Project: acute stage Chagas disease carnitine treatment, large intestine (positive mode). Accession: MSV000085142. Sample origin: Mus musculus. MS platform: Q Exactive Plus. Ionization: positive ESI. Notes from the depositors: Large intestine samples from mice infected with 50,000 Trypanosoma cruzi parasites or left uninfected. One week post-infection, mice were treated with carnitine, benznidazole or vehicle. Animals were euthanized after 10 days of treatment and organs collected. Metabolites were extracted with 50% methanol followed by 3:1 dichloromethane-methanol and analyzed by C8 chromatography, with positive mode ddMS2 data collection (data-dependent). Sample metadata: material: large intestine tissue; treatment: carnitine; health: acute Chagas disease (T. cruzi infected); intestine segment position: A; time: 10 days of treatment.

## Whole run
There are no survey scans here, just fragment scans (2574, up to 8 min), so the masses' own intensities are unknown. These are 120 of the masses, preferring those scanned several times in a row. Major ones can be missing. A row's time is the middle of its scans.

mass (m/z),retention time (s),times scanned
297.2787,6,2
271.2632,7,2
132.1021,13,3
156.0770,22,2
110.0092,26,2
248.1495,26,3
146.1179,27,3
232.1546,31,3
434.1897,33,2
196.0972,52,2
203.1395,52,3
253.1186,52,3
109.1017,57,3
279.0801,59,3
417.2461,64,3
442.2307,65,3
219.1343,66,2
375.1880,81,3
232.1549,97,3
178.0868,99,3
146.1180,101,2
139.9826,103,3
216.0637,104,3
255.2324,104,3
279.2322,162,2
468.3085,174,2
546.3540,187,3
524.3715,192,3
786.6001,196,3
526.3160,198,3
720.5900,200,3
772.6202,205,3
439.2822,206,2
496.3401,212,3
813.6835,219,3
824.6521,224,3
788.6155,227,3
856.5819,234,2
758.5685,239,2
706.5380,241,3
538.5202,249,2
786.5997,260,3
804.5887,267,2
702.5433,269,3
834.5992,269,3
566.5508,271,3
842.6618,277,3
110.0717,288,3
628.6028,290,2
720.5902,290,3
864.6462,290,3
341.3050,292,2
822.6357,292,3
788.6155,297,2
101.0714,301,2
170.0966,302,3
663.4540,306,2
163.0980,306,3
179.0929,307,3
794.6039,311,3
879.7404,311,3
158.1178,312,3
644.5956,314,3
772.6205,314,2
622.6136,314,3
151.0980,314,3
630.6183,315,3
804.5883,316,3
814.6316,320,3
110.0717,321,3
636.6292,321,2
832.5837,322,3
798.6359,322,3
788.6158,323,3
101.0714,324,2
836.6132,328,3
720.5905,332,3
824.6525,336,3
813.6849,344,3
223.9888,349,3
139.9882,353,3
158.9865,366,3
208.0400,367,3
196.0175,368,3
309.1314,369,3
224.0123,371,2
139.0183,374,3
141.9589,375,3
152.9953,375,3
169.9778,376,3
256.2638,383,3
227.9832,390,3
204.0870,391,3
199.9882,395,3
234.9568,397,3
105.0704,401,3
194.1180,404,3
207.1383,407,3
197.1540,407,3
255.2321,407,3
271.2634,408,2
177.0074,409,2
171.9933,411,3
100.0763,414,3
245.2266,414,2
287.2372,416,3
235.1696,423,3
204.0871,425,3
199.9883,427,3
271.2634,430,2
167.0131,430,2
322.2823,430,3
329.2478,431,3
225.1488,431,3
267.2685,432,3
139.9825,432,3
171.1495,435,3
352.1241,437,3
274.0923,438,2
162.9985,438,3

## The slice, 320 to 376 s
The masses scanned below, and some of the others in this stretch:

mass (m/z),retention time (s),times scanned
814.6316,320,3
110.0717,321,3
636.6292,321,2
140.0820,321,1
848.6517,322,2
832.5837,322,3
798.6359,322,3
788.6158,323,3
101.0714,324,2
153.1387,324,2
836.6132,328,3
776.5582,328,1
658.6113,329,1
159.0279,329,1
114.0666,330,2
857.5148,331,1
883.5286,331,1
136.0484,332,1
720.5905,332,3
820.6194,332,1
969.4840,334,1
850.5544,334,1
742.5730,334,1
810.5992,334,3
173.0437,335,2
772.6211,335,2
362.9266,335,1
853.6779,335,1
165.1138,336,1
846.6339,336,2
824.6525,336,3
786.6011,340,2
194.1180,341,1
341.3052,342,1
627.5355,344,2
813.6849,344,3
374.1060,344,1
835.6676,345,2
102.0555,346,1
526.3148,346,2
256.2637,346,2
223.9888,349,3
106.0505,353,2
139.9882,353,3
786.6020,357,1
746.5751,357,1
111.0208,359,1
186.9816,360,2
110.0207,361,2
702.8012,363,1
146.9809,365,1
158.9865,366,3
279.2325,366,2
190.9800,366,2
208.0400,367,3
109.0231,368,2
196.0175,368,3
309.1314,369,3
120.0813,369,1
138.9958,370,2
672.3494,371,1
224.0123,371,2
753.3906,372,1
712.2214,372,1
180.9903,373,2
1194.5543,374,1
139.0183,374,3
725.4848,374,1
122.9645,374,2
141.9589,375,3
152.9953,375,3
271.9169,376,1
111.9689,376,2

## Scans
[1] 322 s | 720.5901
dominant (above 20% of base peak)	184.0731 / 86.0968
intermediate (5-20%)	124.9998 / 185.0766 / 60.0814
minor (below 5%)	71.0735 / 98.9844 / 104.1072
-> [M+H]+ of PC O-32:0, C40H82NO7P (rule-based lipid annotation).
Peak formulas, by exact mass: 60.0814 C3H10N+; 86.0968 C5H12N+; 124.9998 C2H6O4P+; 184.0731 C5H15NO4P+

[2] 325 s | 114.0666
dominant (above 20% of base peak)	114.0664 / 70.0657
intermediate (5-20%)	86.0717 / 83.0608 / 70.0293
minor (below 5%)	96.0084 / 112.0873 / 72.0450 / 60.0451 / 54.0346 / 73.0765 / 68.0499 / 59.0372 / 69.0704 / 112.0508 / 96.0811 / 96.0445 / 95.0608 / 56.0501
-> Composition C4H8N3O+; not identified further.

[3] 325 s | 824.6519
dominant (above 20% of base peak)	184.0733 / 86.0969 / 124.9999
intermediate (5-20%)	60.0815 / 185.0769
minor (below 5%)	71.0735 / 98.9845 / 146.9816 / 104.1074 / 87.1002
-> Ion C48H91NO7P+, likely [M+H]+ of C48H90NO7P; structure open. Confidence 0.95. Class: Glycerophospholipids.
Peak formulas, by exact mass: 60.0815 C3H10N+; 86.0969 C5H12N+; 124.9999 C2H6O4P+; 184.0733 C5H15NO4P+

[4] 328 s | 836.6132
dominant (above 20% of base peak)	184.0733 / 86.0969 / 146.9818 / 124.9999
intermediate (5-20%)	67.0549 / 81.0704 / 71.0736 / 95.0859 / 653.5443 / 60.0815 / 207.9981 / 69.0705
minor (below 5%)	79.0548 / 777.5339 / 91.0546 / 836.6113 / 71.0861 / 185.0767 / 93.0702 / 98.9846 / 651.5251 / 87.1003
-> A weak lead: PC 40:6, C48H84NO8P, [M+H]+. The selected precursor is its M+2 isotope peak. Confidence 0.53.

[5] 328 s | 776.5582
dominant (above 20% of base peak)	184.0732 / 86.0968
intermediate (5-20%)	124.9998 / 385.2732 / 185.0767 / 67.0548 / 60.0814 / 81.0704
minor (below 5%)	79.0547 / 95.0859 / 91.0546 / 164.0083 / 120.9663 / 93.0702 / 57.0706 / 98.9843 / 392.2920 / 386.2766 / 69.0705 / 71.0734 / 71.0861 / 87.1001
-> Ion formula probably C45H79NO7P+. Confidence 0.85. Class: Glycerophospholipids.
Peak formulas, by exact mass: 60.0814 C3H10N+; 67.0548 C5H7+; 79.0547 C6H7+; 81.0704 C6H9+; 86.0968 C5H12N+; 91.0546 C7H7+; 95.0859 C7H11+; 124.9998 C2H6O4P+; 184.0732 C5H15NO4P+

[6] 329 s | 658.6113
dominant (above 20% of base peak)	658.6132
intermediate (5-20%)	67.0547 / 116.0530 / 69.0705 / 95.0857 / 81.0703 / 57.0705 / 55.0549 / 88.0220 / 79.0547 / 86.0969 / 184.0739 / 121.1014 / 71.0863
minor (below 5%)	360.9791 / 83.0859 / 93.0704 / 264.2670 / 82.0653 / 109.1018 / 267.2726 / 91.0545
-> A weak lead: Cer 41:1;O2, C41H81NO3, [M+Na]+. This ion alone may not settle the call. Confidence 0.58.
Peak formulas, by exact mass: 55.0549 C4H7+; 57.0705 C4H9+; 67.0547 C5H7+; 69.0705 C5H9+; 71.0863 C5H11+; 79.0547 C6H7+; 81.0703 C6H9+; 82.0653 C5H8N+; 83.0859 C6H11+; 86.0969 C5H12N+; 91.0545 C7H7+; 93.0704 C7H9+; 95.0857 C7H11+; 109.1018 C8H13+; 121.1014 C9H13+; 264.2670 C16H35NNa+; 658.6132 precursor

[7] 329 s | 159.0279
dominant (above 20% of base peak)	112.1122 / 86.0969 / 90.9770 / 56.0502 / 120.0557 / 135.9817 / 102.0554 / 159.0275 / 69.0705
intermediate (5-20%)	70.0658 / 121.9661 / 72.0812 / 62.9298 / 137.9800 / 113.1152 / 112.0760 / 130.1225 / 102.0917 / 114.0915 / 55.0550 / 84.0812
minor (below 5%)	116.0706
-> Low-mass fragments fit 55.0550 C4H7+.

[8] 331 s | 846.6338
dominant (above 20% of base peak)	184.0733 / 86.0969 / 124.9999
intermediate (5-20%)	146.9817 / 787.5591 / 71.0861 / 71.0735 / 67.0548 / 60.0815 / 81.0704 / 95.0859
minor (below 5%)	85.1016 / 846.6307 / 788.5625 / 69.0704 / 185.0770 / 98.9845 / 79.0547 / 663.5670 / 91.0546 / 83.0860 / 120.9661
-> Appears at about the same time as scan 3, and the two masses fit one molecule, C48H90NO7P, as [M+H]+ there and [M+Na]+ here. That would make the ion C48H90NNaO7P+.
Peak formulas, by exact mass: 60.0815 C3H10N+; 67.0548 C5H7+; 69.0704 C5H9+; 71.0861 C5H11+; 81.0704 C6H9+; 85.1016 C6H13+; 86.0969 C5H12N+; 95.0859 C7H11+; 146.9817 C2H5NaO4P+; 787.5591 C45H81NaO7P+ loss of C3H9N; 846.6307 precursor

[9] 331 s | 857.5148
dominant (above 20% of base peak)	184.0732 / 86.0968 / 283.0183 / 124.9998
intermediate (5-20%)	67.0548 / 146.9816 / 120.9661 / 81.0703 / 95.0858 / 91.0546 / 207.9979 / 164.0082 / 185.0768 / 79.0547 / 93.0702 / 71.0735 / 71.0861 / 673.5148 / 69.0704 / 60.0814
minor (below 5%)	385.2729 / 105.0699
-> Low-mass fragments fit 95.0858 C7H11+, 93.0702 C7H9+, 91.0546 C7H7+, 86.0968 C5H12N+, 81.0703 C6H9+, 79.0547 C6H7+, 71.0861 C5H11+, 69.0704 C5H9+, 67.0548 C5H7+, 60.0814 C3H10N+.

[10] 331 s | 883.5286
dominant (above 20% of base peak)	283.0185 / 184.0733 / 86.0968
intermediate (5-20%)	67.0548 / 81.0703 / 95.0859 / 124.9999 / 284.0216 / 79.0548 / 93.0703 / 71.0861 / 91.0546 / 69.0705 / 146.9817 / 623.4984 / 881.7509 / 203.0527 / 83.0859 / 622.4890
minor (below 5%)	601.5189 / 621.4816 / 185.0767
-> Low-mass fragments fit 95.0859 C7H11+, 93.0703 C7H9+, 91.0546 C7H7+, 86.0968 C5H12N+, 83.0859 C6H11+, 81.0703 C6H9+, 79.0548 C6H7+, 71.0861 C5H11+, 69.0705 C5H9+, 67.0548 C5H7+.

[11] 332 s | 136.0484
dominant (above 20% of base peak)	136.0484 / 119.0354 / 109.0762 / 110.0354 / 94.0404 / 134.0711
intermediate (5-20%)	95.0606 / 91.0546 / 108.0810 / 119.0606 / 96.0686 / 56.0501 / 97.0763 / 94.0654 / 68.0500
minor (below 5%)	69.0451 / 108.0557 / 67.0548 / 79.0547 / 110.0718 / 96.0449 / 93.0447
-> Low-mass fragments fit 69.0451 C3H5N2+, 68.0500 C4H6N+, 67.0548 C5H7+, 56.0501 C3H6N+.

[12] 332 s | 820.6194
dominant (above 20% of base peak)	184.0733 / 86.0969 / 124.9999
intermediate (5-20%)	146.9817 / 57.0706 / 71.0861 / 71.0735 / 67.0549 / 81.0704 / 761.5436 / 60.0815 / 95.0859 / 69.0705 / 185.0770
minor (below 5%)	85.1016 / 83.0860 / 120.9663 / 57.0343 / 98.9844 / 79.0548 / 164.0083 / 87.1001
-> Probably PC O-40:6, C48H86NO7P, as [M+H]+. Confidence 0.76.
Peak formulas, by exact mass: 57.0706 C4H9+; 60.0815 C3H10N+; 67.0549 C5H7+; 69.0705 C5H9+; 71.0861 C5H11+; 81.0704 C6H9+; 83.0860 C6H11+; 85.1016 C6H13+; 86.0969 C5H12N+; 95.0859 C7H11+; 124.9999 C2H6O4P+; 184.0733 C5H15NO4P+

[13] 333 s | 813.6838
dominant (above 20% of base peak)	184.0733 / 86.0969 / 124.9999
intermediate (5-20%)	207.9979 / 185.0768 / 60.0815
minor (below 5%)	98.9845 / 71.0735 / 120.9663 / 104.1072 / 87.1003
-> Lipid: SM 42:2;O2 (C47H93N2O6P, [M+H]+).
Peak formulas, by exact mass: 60.0815 C3H10N+; 86.0969 C5H12N+; 124.9999 C2H6O4P+; 184.0733 C5H15NO4P+

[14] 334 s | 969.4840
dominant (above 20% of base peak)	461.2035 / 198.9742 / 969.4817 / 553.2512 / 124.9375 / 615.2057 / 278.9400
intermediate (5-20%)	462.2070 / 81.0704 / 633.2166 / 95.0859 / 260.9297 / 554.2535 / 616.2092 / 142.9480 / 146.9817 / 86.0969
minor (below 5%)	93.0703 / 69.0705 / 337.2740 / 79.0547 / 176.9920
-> Low-mass fragments fit 95.0859 C7H11+, 86.0969 C5H12N+, 81.0704 C6H9+.

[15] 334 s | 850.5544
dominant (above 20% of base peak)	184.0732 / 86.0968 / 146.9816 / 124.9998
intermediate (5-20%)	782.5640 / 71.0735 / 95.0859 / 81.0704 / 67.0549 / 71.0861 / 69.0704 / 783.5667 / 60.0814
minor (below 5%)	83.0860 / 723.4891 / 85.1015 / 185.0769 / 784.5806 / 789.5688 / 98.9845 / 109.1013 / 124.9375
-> Low-mass fragments fit 95.0859 C7H11+, 86.0968 C5H12N+, 81.0704 C6H9+, 71.0861 C5H11+, 69.0704 C5H9+, 67.0549 C5H7+, 60.0814 C3H10N+.

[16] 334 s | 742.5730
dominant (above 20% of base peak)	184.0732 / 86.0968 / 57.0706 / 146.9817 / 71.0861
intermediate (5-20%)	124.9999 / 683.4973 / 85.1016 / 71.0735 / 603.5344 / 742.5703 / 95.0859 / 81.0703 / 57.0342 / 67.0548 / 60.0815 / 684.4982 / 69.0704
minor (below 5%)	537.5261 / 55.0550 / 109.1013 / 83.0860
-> This mass peaks at the same time as that of scan 1, and the two masses fit one molecule, C40H82NO7P, as [M+H]+ there and [M+Na]+ here. So this ion is probably C40H82NNaO7P+.
Peak formulas, by exact mass: 57.0342 C3H5O+; 57.0706 C4H9+; 60.0815 C3H10N+; 67.0548 C5H7+; 69.0704 C5H9+; 71.0861 C5H11+; 81.0703 C6H9+; 85.1016 C6H13+; 86.0968 C5H12N+; 95.0859 C7H11+; 146.9817 C2H5NaO4P+; 537.5261 C35H69O3+; 683.4973 C37H73NaO7P+ loss of C3H9N; 742.5703 precursor

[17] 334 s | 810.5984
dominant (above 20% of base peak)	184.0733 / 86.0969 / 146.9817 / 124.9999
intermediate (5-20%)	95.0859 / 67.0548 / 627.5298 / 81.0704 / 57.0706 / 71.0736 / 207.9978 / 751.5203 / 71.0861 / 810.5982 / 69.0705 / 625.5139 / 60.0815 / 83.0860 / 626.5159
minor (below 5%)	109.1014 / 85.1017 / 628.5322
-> Ion C46H85NO8P+, likely [M+H]+ of C46H84NO8P; structure open. Confidence 0.82. Class: Glycerophospholipids. This scan alone may not settle the call.
Peak formulas, by exact mass: 57.0706 C4H9+; 60.0815 C3H10N+; 67.0548 C5H7+; 69.0705 C5H9+; 71.0861 C5H11+; 81.0704 C6H9+; 83.0860 C6H11+; 85.1017 C6H13+; 86.0969 C5H12N+; 95.0859 C7H11+; 109.1014 C8H13+; 124.9999 C2H6O4P+; 184.0733 C5H15NO4P+; 810.5982 precursor

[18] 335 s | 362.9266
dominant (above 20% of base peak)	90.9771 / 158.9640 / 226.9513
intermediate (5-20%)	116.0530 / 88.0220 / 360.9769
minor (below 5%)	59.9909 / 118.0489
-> Likely salt cluster ion. Confidence 0.80.

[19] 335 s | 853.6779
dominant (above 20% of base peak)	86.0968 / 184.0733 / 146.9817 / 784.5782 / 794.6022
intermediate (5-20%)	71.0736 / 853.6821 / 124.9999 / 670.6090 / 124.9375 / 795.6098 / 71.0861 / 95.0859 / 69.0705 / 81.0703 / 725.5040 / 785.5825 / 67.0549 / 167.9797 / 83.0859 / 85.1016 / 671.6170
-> Ion formula probably C47H95N2NaO7P+. This ion alone may not settle the call. Confidence 0.69.
Peak formulas, by exact mass: 67.0549 C5H7+; 69.0705 C5H9+; 71.0861 C5H11+; 81.0703 C6H9+; 83.0859 C6H11+; 85.1016 C6H13+; 86.0968 C5H12N+; 95.0859 C7H11+; 146.9817 C2H5NaO4P+; 794.6022 C44H86NNaO7P+ loss of C3H9N; 853.6821 precursor

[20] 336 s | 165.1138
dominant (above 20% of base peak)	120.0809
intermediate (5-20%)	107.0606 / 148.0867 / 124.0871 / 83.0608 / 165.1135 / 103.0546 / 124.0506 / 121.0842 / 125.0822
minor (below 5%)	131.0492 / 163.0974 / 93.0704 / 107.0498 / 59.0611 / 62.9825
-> Composition C8H13N4+; not identified further.

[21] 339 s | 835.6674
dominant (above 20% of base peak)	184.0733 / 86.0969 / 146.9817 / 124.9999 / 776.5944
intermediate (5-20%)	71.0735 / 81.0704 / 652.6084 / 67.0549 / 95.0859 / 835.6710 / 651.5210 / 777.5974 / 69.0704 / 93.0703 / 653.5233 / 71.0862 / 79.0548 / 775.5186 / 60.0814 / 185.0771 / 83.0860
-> Elutes with scan 13, and the two masses fit one molecule, C47H93N2O6P, as [M+H]+ there and [M+Na]+ here. So this ion is probably C47H93N2NaO6P+.
Peak formulas, by exact mass: 60.0814 C3H10N+; 67.0549 C5H7+; 69.0704 C5H9+; 71.0862 C5H11+; 79.0548 C6H7+; 81.0704 C6H9+; 83.0860 C6H11+; 86.0969 C5H12N+; 93.0703 C7H9+; 95.0859 C7H11+; 146.9817 C2H5NaO4P+; 653.5233 C37H75NaO5P+; 776.5944 C44H84NNaO6P+ loss of C3H9N; 835.6710 precursor

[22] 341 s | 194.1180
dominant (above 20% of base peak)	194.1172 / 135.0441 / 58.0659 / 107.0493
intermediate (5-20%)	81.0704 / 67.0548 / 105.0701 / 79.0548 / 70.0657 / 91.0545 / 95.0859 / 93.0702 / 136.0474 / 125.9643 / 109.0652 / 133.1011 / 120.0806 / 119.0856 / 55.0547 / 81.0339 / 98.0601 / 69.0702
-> Composition C11H16NO2+; not identified further. Confidence 0.98.
Peak formulas, by exact mass: 55.0547 C4H7+; 58.0659 C3H8N+; 67.0548 C5H7+; 69.0702 C5H9+; 70.0657 C4H8N+; 79.0548 C6H7+; 81.0339 C5H5O+; 81.0704 C6H9+; 91.0545 C7H7+; 93.0702 C7H9+; 95.0859 C7H11+ loss of C4H5NO2; 98.0601 C5H8NO+ loss of C6H8O; 105.0701 C8H9+ loss of C3H7NO2; 107.0493 C7H7O+ loss of C4H9NO; 109.0652 C7H9O+ loss of C4H7NO; 119.0856 C9H11+ loss of C2H5NO2; 120.0806 C8H10N+ loss of C3H6O2; 133.1011 C10H13+ loss of CH3NO2; 135.0441 C8H7O2+ loss of C3H9N; 194.1172 precursor

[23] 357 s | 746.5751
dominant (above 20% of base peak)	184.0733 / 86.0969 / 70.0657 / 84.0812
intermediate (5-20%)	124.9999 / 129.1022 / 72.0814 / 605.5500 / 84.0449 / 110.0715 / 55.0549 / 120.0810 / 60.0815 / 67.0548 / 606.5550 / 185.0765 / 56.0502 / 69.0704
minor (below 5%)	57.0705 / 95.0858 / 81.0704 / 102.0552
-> Low-mass fragments fit 120.0810 C8H10N+, 110.0715 C5H8N3+, 86.0969 C5H12N+, 84.0812 C5H10N+, 84.0449 C4H6NO+, 72.0814 C4H10N+, 70.0657 C4H8N+, 69.0704 C5H9+, 67.0548 C5H7+, 60.0815 C3H10N+, 56.0502 C3H6N+, 55.0549 C4H7+.

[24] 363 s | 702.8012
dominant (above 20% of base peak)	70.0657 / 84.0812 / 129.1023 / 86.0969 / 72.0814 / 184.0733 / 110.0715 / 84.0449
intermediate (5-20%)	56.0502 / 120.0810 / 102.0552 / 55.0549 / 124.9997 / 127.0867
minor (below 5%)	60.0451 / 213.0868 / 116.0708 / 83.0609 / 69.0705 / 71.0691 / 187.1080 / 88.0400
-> Low-mass fragments fit 120.0810 C8H10N+, 110.0715 C5H8N3+, 102.0552 C4H8NO2+, 86.0969 C5H12N+, 84.0812 C5H10N+, 84.0449 C4H6NO+, 72.0814 C4H10N+, 70.0657 C4H8N+, 56.0502 C3H6N+, 55.0549 C4H7+.

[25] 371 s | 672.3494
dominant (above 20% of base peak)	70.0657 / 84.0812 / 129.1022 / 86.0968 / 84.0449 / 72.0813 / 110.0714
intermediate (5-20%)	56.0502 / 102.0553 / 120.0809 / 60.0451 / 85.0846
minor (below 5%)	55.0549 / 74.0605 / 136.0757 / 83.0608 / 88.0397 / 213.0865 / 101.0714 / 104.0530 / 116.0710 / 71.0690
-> Low-mass fragments fit 120.0809 C8H10N+, 110.0714 C5H8N3+, 102.0553 C4H8NO2+, 86.0968 C5H12N+, 84.0812 C5H10N+, 84.0449 C4H6NO+, 72.0813 C4H10N+, 70.0657 C4H8N+, 60.0451 C2H6NO+, 56.0502 C3H6N+.

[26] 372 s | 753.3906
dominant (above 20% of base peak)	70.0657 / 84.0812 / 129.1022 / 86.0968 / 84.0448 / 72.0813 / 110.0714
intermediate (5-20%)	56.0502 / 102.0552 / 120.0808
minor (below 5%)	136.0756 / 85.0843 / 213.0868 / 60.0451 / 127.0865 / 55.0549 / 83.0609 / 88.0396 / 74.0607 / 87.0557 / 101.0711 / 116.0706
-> Low-mass fragments fit 120.0808 C8H10N+, 110.0714 C5H8N3+, 102.0552 C4H8NO2+, 86.0968 C5H12N+, 84.0812 C5H10N+, 84.0448 C4H6NO+, 72.0813 C4H10N+, 70.0657 C4H8N+, 56.0502 C3H6N+.

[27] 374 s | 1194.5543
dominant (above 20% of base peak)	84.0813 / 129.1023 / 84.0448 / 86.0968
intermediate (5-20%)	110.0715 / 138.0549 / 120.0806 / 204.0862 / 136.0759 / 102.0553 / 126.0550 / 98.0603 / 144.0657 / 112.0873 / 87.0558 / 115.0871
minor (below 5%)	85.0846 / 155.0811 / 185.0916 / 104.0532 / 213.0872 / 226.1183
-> Low-mass fragments fit 144.0657 C6H10NO3+, 120.0806 C8H10N+, 115.0871 C5H11N2O+, 110.0715 C5H8N3+, 102.0553 C4H8NO2+, 98.0603 C5H8NO+, 87.0558 C3H7N2O+, 86.0968 C5H12N+, 84.0813 C5H10N+, 84.0448 C4H6NO+.

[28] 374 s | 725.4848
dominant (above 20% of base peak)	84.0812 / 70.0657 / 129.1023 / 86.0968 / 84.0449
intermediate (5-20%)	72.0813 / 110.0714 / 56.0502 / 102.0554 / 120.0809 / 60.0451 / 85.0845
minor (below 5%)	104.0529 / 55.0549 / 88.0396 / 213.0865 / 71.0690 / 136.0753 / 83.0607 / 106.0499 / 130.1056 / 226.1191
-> Low-mass fragments fit 120.0809 C8H10N+, 110.0714 C5H8N3+, 102.0554 C4H8NO2+, 86.0968 C5H12N+, 84.0812 C5H10N+, 84.0449 C4H6NO+, 72.0813 C4H10N+, 70.0657 C4H8N+, 60.0451 C2H6NO+, 56.0502 C3H6N+.

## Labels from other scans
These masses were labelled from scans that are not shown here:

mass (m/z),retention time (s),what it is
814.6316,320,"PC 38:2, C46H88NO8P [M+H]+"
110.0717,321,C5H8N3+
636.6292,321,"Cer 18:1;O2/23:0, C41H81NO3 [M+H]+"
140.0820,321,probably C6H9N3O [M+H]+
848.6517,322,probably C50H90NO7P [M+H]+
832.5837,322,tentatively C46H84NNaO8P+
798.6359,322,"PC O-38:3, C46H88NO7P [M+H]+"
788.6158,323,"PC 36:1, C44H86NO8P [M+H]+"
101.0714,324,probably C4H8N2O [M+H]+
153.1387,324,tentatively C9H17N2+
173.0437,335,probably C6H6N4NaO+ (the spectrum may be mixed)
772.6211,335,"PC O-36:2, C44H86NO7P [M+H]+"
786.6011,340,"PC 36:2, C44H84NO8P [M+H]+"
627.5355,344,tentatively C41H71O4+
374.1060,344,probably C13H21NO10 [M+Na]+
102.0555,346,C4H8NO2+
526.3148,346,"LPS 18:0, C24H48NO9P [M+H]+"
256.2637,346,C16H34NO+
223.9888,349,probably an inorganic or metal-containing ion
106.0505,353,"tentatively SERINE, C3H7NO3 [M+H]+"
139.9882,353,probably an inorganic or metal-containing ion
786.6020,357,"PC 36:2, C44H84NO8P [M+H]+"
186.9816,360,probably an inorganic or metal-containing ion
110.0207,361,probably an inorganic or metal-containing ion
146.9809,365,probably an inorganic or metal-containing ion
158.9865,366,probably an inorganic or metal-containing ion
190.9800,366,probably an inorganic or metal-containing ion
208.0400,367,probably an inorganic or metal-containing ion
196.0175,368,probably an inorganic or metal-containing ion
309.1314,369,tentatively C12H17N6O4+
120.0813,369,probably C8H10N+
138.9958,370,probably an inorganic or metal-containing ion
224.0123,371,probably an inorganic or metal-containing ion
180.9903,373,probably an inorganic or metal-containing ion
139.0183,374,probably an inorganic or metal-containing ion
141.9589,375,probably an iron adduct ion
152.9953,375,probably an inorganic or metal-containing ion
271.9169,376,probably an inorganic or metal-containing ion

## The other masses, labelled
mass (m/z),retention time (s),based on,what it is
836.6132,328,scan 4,perhaps an isotope peak of C48H85NO8P+
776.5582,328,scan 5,tentatively C45H79NO7P+
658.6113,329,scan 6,"tentatively Cer 41:1;O2, C41H81NO3 [M+Na]+"
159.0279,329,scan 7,unknown
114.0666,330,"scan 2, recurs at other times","probably C4H8N3O+ (perhaps background, or a peak's tail)"
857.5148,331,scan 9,unknown
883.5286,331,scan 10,unknown
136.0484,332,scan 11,unknown
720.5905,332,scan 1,"PC O-32:0, C40H82NO7P [M+H]+"
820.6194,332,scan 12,"likely PC O-40:6, C48H86NO7P [M+H]+"
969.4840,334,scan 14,unknown
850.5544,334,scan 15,unknown
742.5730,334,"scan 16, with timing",probably [M+Na]+ of the molecule that gives 720.5905 (PC O-32:0)
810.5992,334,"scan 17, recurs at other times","probably C46H84NO8P [M+H]+ (perhaps background, or a peak's tail)"
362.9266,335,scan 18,probably a salt cluster ion
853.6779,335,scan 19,tentatively C47H95N2NaO7P+
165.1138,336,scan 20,probably C8H13N4+
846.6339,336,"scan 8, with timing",probably [M+Na]+ of the molecule that gives 824.6525 (C48H90NO7P)
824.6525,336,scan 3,probably C48H90NO7P [M+H]+
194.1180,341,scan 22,C11H16NO2+
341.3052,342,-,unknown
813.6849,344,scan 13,"SM 42:2;O2, C47H93N2O6P [M+H]+"
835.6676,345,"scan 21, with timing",probably [M+Na]+ of the molecule that gives 813.6849 (SM 42:2;O2)
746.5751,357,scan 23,unknown
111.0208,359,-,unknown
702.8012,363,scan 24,unknown
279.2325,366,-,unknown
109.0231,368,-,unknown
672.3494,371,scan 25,unknown
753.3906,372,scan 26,unknown
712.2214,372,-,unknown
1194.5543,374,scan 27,unknown
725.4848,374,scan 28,unknown
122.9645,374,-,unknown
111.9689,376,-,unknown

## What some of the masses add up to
- At 332 s, 2 masses probably come from one molecule, PC O-32:0 (C40H82NO7P): 720.5905 [M+H]+ and 742.5730 [M+Na]+.
- At 336 s, 2 masses probably come from one molecule, C48H90NO7P: 824.6525 [M+H]+ and 846.6339 [M+Na]+.
- At 344 s, 2 masses probably come from one molecule, SM 42:2;O2 (C47H93N2O6P): 813.6849 [M+H]+ and 835.6676 [M+Na]+.